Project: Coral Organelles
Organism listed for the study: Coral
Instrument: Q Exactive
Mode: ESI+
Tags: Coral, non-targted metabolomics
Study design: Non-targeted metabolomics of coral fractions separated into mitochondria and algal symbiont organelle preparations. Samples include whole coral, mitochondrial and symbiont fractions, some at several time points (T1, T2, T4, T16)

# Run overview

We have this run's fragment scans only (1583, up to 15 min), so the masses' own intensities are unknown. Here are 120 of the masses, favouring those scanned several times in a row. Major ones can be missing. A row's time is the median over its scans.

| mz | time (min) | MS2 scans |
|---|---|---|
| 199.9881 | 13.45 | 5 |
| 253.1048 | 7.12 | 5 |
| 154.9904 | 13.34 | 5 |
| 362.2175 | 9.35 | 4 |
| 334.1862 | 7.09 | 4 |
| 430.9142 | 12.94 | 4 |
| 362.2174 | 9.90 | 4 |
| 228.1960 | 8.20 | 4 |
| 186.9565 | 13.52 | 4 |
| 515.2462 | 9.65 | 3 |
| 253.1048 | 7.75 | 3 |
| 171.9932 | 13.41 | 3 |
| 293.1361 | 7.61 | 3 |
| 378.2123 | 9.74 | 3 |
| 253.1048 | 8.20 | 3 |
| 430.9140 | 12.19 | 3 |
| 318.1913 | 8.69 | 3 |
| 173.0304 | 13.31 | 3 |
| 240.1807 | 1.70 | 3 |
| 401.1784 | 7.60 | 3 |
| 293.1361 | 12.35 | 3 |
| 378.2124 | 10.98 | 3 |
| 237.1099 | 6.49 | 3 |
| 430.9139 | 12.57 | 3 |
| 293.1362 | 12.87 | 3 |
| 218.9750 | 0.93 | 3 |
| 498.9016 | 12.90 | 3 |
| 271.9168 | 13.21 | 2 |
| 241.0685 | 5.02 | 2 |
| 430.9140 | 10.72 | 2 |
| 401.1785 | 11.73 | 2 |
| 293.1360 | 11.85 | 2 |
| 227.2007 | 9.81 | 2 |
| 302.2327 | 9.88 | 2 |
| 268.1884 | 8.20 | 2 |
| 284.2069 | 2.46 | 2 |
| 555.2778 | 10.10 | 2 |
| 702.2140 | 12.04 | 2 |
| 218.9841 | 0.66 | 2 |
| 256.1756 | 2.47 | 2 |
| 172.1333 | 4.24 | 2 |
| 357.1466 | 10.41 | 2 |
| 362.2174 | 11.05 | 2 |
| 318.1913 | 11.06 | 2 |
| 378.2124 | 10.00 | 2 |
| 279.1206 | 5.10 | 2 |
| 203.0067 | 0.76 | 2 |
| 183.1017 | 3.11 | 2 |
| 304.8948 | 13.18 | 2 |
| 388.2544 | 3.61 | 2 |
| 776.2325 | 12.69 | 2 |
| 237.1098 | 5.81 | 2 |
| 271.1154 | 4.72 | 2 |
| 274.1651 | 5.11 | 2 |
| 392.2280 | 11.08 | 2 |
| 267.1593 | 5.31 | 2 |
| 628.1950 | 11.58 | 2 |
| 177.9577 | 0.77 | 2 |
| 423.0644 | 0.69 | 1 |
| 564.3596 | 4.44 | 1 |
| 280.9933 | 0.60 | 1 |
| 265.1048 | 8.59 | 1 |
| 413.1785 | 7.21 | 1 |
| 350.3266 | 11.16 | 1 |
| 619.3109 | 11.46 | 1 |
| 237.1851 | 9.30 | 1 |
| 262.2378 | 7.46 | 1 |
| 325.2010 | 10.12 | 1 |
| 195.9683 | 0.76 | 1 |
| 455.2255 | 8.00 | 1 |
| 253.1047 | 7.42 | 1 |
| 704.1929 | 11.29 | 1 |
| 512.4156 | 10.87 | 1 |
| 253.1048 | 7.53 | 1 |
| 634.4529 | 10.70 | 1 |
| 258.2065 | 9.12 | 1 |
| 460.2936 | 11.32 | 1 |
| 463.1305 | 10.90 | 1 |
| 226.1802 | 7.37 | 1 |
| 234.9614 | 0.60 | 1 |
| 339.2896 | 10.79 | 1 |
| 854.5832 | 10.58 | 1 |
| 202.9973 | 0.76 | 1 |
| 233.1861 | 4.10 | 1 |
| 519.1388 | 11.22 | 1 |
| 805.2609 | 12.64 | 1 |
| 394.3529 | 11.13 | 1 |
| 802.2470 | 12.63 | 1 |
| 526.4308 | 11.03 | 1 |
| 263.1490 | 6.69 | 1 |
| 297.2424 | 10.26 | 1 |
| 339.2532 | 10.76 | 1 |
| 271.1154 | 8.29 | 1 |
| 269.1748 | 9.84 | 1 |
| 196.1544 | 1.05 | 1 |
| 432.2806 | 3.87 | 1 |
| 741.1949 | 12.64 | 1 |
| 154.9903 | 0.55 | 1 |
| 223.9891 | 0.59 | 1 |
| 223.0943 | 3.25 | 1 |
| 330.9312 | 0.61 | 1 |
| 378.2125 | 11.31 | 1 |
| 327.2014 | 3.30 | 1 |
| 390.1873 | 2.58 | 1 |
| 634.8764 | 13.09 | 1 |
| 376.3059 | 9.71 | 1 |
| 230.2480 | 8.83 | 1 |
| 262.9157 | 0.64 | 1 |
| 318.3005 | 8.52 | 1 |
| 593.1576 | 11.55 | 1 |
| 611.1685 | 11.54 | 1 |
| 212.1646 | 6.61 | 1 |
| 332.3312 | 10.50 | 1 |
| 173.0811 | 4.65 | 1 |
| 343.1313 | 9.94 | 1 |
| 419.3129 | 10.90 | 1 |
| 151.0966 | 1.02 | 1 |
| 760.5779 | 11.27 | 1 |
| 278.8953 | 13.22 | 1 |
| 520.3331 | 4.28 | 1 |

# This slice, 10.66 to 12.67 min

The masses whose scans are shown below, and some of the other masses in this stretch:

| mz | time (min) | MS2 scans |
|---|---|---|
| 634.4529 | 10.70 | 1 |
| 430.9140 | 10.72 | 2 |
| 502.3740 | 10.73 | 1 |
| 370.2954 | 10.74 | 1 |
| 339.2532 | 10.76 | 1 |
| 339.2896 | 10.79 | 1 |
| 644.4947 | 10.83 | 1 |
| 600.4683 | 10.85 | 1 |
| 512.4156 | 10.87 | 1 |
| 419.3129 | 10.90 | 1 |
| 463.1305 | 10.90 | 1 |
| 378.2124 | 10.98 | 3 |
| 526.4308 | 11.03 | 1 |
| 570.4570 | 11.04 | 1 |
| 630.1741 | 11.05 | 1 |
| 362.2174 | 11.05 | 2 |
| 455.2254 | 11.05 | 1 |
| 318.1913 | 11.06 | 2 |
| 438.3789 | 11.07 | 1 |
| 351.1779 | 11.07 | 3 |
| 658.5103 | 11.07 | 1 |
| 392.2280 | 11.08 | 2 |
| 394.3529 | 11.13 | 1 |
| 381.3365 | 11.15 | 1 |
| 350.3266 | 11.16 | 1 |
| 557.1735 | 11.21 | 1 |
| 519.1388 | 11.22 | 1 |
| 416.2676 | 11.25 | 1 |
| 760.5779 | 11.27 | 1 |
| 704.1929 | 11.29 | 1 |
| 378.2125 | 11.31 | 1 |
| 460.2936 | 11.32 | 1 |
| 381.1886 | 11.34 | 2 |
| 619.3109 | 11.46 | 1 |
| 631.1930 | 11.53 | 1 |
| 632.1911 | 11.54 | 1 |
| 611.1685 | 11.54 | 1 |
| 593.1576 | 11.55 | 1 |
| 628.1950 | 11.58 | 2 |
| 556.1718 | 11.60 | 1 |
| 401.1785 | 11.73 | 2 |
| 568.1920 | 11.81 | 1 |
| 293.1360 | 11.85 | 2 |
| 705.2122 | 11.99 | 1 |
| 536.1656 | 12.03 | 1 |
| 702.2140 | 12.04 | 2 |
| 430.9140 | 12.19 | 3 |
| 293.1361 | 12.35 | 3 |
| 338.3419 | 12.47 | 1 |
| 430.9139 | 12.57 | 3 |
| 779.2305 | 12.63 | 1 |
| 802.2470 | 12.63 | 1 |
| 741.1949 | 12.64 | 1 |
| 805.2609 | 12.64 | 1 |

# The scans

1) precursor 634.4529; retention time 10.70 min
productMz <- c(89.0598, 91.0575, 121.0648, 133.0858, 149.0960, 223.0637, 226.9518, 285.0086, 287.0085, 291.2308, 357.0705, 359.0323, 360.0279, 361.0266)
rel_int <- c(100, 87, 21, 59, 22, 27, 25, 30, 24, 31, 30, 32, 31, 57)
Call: The ion is C33H64NO10+. A better scan would help confirm this.

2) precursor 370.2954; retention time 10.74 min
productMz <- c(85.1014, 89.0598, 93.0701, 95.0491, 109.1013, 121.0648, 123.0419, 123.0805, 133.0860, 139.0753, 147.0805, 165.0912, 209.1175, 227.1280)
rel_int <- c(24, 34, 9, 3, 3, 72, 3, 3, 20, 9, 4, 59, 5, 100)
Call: Likely formula C21H36O4 ([M+NH4]+, ion C21H40NO4+). Confidence 0.99.
Candidates for C21H36O4 [M+NH4]+, with the chance of each:
  CCCCCCC(C)(C)c1ccc(OCCOCCOCCO)cc1 (0.29)
  other (0.71)
Peaks:
  85.1014: C6H13+
  93.0701: C7H9+
  121.0648: C8H9O+
  139.0753: C8H11O2+
  147.0805: C10H11O+
  165.0912: C10H13O2+
  227.1280: C12H19O4+

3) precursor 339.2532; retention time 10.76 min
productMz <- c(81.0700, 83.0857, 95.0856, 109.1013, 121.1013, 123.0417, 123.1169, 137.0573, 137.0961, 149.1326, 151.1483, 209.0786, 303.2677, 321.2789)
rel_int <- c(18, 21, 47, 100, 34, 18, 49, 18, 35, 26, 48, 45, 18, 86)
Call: The ion is C20H35O4+. Confidence 1.00.
Peaks:
  81.0700: C6H9+
  83.0857: C6H11+
  95.0856: C7H11+
  109.1013: C8H13+
  121.1013: C9H13+
  123.1169: C9H15+
  137.0961: C9H13O+
  149.1326: C11H17+
  151.1483: C11H19+

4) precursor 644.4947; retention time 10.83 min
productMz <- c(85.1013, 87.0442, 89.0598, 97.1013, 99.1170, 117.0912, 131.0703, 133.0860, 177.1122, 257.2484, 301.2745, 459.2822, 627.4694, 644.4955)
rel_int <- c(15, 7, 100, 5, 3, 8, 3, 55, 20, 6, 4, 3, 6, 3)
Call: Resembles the [M+NH4]+ spectrum of Polidocanol (CCCCCCCCCCCCOCCOCCOCCOCCOCCOCCOCCOCCOCCO, m/z 600.4681); the precursor differs by +C2H4O. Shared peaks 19, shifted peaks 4. So [M+NH4]+ of C32H66O11. The formula is firmer than the structure.
Peaks:
  85.1013: C6H13+
  87.0442: C4H7O2+
  89.0598: C4H9O2+
  97.1013: C7H13+
  99.1170: C7H15+
  117.0912: C6H13O2+
  131.0703: C6H11O3+
  133.0860: C6H13O3+
  177.1122: C8H17O4+
  257.2484: C16H33O2+
  301.2745: C18H37O3+
  627.4694: C32H67O11+ loss of NH3
  644.4955: C32H70NO11+ (precursor)

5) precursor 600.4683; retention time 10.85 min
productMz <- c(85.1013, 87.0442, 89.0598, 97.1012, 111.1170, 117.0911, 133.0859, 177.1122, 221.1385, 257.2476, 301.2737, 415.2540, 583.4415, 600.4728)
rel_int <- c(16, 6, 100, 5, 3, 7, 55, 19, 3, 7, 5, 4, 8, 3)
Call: Likely formula C30H62O10 ([M+NH4]+, ion C30H66NO10+). Confidence 0.97.
Candidates for C30H62O10 [M+NH4]+, with the chance of each:
  CCCCCCCCCCOCC(C)OCC(C)OCCOCCOCCOCCOCCOCCOCCO (0.51)
  Polidocanol, CCCCCCCCCCCCOCCOCCOCCOCCOCCOCCOCCOCCOCCO (0.03)
  other (0.46)
Peaks:
  85.1013: C6H13+
  87.0442: C4H7O2+
  89.0598: C4H9O2+
  97.1012: C7H13+
  117.0911: C6H13O2+
  133.0859: C6H13O3+
  177.1122: C8H17O4+
  257.2476: C16H33O2+
  301.2737: C18H37O3+
  415.2540: C18H39O10+
  583.4415: C30H63O10+ loss of NH3
  600.4728: C30H66NO10+ (precursor)

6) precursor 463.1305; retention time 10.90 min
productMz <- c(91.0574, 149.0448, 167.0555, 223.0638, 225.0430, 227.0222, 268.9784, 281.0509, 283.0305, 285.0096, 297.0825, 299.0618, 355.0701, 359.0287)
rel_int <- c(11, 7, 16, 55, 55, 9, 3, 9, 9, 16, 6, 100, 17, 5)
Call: Likely siloxane background ion. Confidence 0.92.

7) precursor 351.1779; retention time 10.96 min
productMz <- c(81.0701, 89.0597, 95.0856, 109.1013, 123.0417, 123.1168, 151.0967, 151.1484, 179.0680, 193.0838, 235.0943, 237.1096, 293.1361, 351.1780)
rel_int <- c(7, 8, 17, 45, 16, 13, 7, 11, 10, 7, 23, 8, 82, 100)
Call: Likely formula C17H28O6 ([M+Na]+, ion C17H28NaO6+). Confidence 0.90.
Peaks:
  81.0701: C6H9+
  89.0597: C4H9O2+
  95.0856: C7H11+
  109.1013: C8H13+
  123.1168: C9H15+
  151.0967: C6H15O4+
  151.1484: C11H19+
  179.0680: C8H12NaO3+
  193.0838: C9H14NaO3+
  235.0943: C11H16NaO4+
  237.1096: C11H18NaO4+
  293.1361: C14H22NaO5+ loss of C3H6O
  351.1780: C17H28NaO6+ (precursor)

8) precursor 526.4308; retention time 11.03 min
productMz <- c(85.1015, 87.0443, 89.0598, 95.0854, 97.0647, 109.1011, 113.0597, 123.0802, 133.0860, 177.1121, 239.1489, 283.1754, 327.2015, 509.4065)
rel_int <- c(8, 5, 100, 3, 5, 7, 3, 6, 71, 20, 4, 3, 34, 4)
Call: Likely formula C27H56O8 ([M+NH4]+, ion C27H60NO8+). Confidence 0.97.
Candidates for C27H56O8 [M+NH4]+, with the chance of each:
  CCCCCCCCCCCCCOCCOCCOCCOCCOCCOCCOCCO (0.19)
  CCCCCCCCCCCC(C)OCCOCCOCCOCCOCCOCCOCCO (in silico) (0.10)
  other (0.71)
Peaks:
  85.1015: C6H13+
  87.0443: C4H7O2+
  97.0647: C6H9O+
  109.1011: C8H13+
  327.2015: C14H31O8+

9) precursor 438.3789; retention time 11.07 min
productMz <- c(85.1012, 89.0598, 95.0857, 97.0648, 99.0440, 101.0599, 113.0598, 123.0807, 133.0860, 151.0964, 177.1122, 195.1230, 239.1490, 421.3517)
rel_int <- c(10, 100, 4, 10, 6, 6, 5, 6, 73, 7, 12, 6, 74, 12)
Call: Likely formula C23H48O6 ([M+NH4]+, ion C23H52NO6+). Confidence 0.97. Likely class: Organooxygen compounds.
Candidates for C23H48O6 [M+NH4]+, with the chance of each:
  2-[2-[2-[2-(2-tridecoxyethoxy)ethoxy]ethoxy]ethoxy]ethanol, CCCCCCCCCCCCCOCCOCCOCCOCCOCCO (0.22)
  CCCCCCCCCCCC(C)OCCOCCOCCOCCOCCO (in silico) (0.05)
  other (0.73)
Peaks:
  85.1012: C6H13+
  97.0648: C6H9O+
  99.0440: C5H7O2+
  101.0599: C5H9O2+
  113.0598: C6H9O2+
  151.0964: C6H15O4+
  195.1230: C8H19O5+
  239.1490: C10H23O6+
  421.3517: C23H49O6+ loss of NH3

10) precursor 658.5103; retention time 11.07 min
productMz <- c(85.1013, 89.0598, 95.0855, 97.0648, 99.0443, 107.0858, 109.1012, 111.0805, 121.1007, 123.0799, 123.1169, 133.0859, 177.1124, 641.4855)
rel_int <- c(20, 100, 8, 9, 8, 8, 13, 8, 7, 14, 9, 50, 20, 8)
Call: Best ion formula, uncertain: C33H72NO11+. Confidence 0.56.
Candidates for C33H68O11 [M+NH4]+, with the chance of each:
  C13-Alcohol-10-ethoxylate, CCCCCCCCCCCCCOCCOCCOCCOCCOCCOCCOCCOCCOCCOCCO (0.25)
  CC(C)CCCCCCCCCCOCCOCCOCCOCCOCCOCCOCCOCCOCCOCCO (0.03)
  other (0.72)
Peaks:
  85.1013: C6H13+
  89.0598: C4H9O2+
  95.0855: C7H11+
  97.0648: C6H9O+
  99.0443: C5H7O2+
  107.0858: C8H11+
  109.1012: C8H13+
  111.0805: C7H11O+
  121.1007: C9H13+
  123.1169: C9H15+
  133.0859: C6H13O3+
  177.1124: C8H17O4+
  641.4855: C33H69O11+ loss of NH3

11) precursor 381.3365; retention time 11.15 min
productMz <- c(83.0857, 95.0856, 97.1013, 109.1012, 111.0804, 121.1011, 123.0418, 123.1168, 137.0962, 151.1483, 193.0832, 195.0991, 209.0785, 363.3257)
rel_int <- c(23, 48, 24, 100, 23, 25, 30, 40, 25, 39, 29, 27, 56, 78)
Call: The ion is C24H45O3+. Confidence 0.98.
Peaks:
  83.0857: C6H11+
  95.0856: C7H11+
  97.1013: C7H13+
  109.1012: C8H13+
  111.0804: C7H11O+
  121.1011: C9H13+
  123.1168: C9H15+
  137.0962: C9H13O+
  151.1483: C11H19+
  363.3257: C24H43O2+ loss of H2O

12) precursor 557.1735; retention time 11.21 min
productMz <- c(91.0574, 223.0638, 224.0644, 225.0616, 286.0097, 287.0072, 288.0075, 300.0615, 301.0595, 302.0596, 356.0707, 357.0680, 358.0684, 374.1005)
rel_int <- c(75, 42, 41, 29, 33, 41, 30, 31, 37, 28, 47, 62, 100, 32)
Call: Formula: undetermined. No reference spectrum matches.

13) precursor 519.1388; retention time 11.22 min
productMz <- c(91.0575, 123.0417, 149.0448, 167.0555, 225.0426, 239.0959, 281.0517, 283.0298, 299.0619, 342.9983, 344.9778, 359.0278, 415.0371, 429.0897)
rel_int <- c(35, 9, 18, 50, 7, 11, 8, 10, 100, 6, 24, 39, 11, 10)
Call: Likely siloxane background ion. Confidence 0.95.

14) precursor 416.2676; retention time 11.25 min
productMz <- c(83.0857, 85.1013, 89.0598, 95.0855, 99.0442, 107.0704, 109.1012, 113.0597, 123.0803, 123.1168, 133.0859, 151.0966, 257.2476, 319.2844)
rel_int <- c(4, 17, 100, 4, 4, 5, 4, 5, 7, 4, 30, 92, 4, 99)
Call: Tentatively 2-[2-(2-dodecoxyethoxy)ethoxy]ethyl hydrogen sulfate, CCCCCCCCCCCCOCCOCCOCCOS(=O)(=O)O or a related isomer (C18H38O7S, [M+NH4]+). Confidence 0.69.
Peaks:
  85.1013: C6H13+
  89.0598: C4H9O2+
  99.0442: C5H7O2+
  107.0704: C4H11O3+
  113.0597: C6H9O2+
  133.0859: C6H13O3+
  151.0966: C6H15O4+
  257.2476: C16H33O2+
  319.2844: C18H39O4+ loss of H3NO3S

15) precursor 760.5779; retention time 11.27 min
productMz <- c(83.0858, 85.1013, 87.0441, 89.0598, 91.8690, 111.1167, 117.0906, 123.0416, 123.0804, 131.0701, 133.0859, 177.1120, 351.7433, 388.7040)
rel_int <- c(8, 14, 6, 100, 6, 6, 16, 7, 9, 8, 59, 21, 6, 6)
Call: Tentatively CCCCCCCCCCCCCCOCCOCCOCCOCCOCCOCCOCCOCCOCCOCCOCCOCCO or a related isomer (C38H78O13, [M+NH4]+). Confidence 0.61. Likely class: Organooxygen compounds.
Peaks:
  83.0858: C6H11+
  85.1013: C6H13+
  87.0441: C4H7O2+
  89.0598: C4H9O2+
  111.1167: C8H15+
  117.0906: C6H13O2+
  131.0701: C6H11O3+
  133.0859: C6H13O3+
  177.1120: C8H17O4+

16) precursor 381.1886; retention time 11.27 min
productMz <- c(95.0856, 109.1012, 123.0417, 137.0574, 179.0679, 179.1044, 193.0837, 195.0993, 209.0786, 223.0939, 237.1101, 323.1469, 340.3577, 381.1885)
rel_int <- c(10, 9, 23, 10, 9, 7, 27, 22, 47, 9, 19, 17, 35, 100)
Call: Likely formula C18H30O7 ([M+Na]+, ion C18H30NaO7+). Confidence 0.90.
Peaks:
  95.0856: C7H11+
  109.1012: C8H13+
  137.0574: C6H10NaO2+
  179.0679: C8H12NaO3+
  179.1044: C9H16NaO2+
  193.0837: C9H14NaO3+
  195.0993: C9H16NaO3+
  209.0786: C9H14NaO4+
  223.0939: C10H16NaO4+
  237.1101: C11H18NaO4+
  323.1469: C15H24NaO6+ loss of C3H6O
  381.1885: C18H30NaO7+ (precursor)

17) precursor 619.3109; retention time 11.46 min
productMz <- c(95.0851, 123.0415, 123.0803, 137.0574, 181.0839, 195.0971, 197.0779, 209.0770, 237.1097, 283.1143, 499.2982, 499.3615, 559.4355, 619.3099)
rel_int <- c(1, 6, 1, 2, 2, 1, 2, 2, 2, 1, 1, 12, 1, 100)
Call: Low-mass fragments fit 95.0851 C7H11+. Formula: undetermined. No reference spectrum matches.

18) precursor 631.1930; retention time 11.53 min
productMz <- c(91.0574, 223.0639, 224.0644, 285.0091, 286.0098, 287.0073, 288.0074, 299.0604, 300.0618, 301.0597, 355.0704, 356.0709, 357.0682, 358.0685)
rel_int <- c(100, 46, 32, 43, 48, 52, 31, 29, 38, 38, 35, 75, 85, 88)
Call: Formula: undetermined. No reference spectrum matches.

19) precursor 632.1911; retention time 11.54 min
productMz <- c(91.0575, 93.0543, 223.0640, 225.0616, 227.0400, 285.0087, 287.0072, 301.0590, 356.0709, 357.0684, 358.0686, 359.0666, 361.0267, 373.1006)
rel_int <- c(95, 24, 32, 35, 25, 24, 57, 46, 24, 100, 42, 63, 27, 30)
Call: Low-mass fragments fit 93.0543 C3H9O3+. Formula: undetermined. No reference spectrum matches.

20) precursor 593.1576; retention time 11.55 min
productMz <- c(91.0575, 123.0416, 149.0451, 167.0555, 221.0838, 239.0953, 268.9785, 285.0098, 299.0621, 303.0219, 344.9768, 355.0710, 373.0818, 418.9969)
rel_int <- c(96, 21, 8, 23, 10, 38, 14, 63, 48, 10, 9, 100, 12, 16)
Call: Likely siloxane background ion. Confidence 0.95.

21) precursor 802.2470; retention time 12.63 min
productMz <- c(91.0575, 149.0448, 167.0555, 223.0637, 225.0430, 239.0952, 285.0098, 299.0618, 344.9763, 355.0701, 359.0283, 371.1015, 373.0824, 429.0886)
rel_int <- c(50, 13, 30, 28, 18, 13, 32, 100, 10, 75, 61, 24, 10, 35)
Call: Likely siloxane background ion. Confidence 0.95.

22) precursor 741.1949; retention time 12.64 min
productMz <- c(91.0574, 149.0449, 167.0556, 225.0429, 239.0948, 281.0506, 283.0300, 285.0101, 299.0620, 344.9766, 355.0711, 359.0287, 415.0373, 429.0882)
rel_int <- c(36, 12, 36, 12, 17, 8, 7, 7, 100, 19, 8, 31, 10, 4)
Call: Likely siloxane background ion. Confidence 0.95.

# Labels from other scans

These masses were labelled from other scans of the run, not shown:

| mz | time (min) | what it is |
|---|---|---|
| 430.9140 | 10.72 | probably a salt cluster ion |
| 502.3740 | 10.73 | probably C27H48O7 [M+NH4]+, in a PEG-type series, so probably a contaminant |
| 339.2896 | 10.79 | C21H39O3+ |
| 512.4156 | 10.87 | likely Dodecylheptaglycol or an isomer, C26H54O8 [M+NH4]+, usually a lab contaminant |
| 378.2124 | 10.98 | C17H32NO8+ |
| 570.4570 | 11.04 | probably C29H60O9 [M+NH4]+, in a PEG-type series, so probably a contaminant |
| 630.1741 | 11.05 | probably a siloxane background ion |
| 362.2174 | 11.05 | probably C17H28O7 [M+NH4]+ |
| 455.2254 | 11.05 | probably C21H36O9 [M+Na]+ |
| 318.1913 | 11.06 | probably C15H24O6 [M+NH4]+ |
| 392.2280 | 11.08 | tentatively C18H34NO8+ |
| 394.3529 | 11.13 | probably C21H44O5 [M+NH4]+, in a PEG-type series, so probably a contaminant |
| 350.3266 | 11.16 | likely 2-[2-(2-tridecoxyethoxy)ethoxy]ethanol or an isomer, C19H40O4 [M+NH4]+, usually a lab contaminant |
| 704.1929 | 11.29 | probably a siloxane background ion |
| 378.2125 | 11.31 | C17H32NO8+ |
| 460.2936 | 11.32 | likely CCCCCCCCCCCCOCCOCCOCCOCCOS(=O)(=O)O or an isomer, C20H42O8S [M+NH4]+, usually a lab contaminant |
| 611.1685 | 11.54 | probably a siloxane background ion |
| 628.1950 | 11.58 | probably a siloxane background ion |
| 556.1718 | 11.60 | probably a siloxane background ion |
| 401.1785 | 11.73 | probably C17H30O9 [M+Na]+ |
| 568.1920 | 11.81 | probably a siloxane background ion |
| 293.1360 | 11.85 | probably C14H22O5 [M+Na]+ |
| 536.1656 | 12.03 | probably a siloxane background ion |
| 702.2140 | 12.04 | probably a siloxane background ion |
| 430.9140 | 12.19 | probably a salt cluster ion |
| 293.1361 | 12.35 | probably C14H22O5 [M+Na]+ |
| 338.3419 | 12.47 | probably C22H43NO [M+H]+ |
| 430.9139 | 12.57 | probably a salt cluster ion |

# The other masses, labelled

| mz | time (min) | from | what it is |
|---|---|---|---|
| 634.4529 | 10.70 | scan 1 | probably C33H64NO10+, in a PEG-type series, so probably a contaminant |
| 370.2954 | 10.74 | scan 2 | probably C21H36O4 [M+NH4]+, in a PEG-type series, so probably a contaminant |
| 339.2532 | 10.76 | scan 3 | C20H35O4+ |
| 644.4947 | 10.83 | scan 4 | probably C32H66O11 [M+NH4]+, in a PEG-type series, so probably a contaminant |
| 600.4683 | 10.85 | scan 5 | probably C30H62O10 [M+NH4]+, in a PEG-type series, so probably a contaminant |
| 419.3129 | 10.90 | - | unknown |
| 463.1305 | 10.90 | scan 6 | probably a siloxane background ion |
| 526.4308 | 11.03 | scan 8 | probably C27H56O8 [M+NH4]+, in a PEG-type series, so probably a contaminant |
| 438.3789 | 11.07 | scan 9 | probably C23H48O6 [M+NH4]+, in a PEG-type series, so probably a contaminant |
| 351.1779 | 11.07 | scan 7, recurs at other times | probably C17H28O6 [M+Na]+ (perhaps background, or a peak's tail) |
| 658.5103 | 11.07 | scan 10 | tentatively C33H72NO11+ |
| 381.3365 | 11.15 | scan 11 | C24H45O3+ |
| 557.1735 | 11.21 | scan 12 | unknown |
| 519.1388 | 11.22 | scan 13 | probably a siloxane background ion |
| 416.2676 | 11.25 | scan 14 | tentatively 2-[2-(2-dodecoxyethoxy)ethoxy]ethyl hydrogen sulfate or an isomer, C18H38O7S [M+NH4]+, usually a lab contaminant |
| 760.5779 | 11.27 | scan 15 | tentatively CCCCCCCCCCCCCCOCCOCCOCCOCCOCCOCCOCCOCCOCCOCCOCCOCCO or an isomer, C38H78O13 [M+NH4]+, usually a lab contaminant |
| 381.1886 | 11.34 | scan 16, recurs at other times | probably C18H30O7 [M+Na]+ (perhaps background, or a peak's tail) |
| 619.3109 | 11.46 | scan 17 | unknown |
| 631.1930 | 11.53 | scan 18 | unknown |
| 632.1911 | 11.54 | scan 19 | unknown |
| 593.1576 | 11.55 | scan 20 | probably a siloxane background ion |
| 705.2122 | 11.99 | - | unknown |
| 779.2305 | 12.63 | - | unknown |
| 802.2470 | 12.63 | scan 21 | probably a siloxane background ion |
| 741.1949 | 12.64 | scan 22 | probably a siloxane background ion |
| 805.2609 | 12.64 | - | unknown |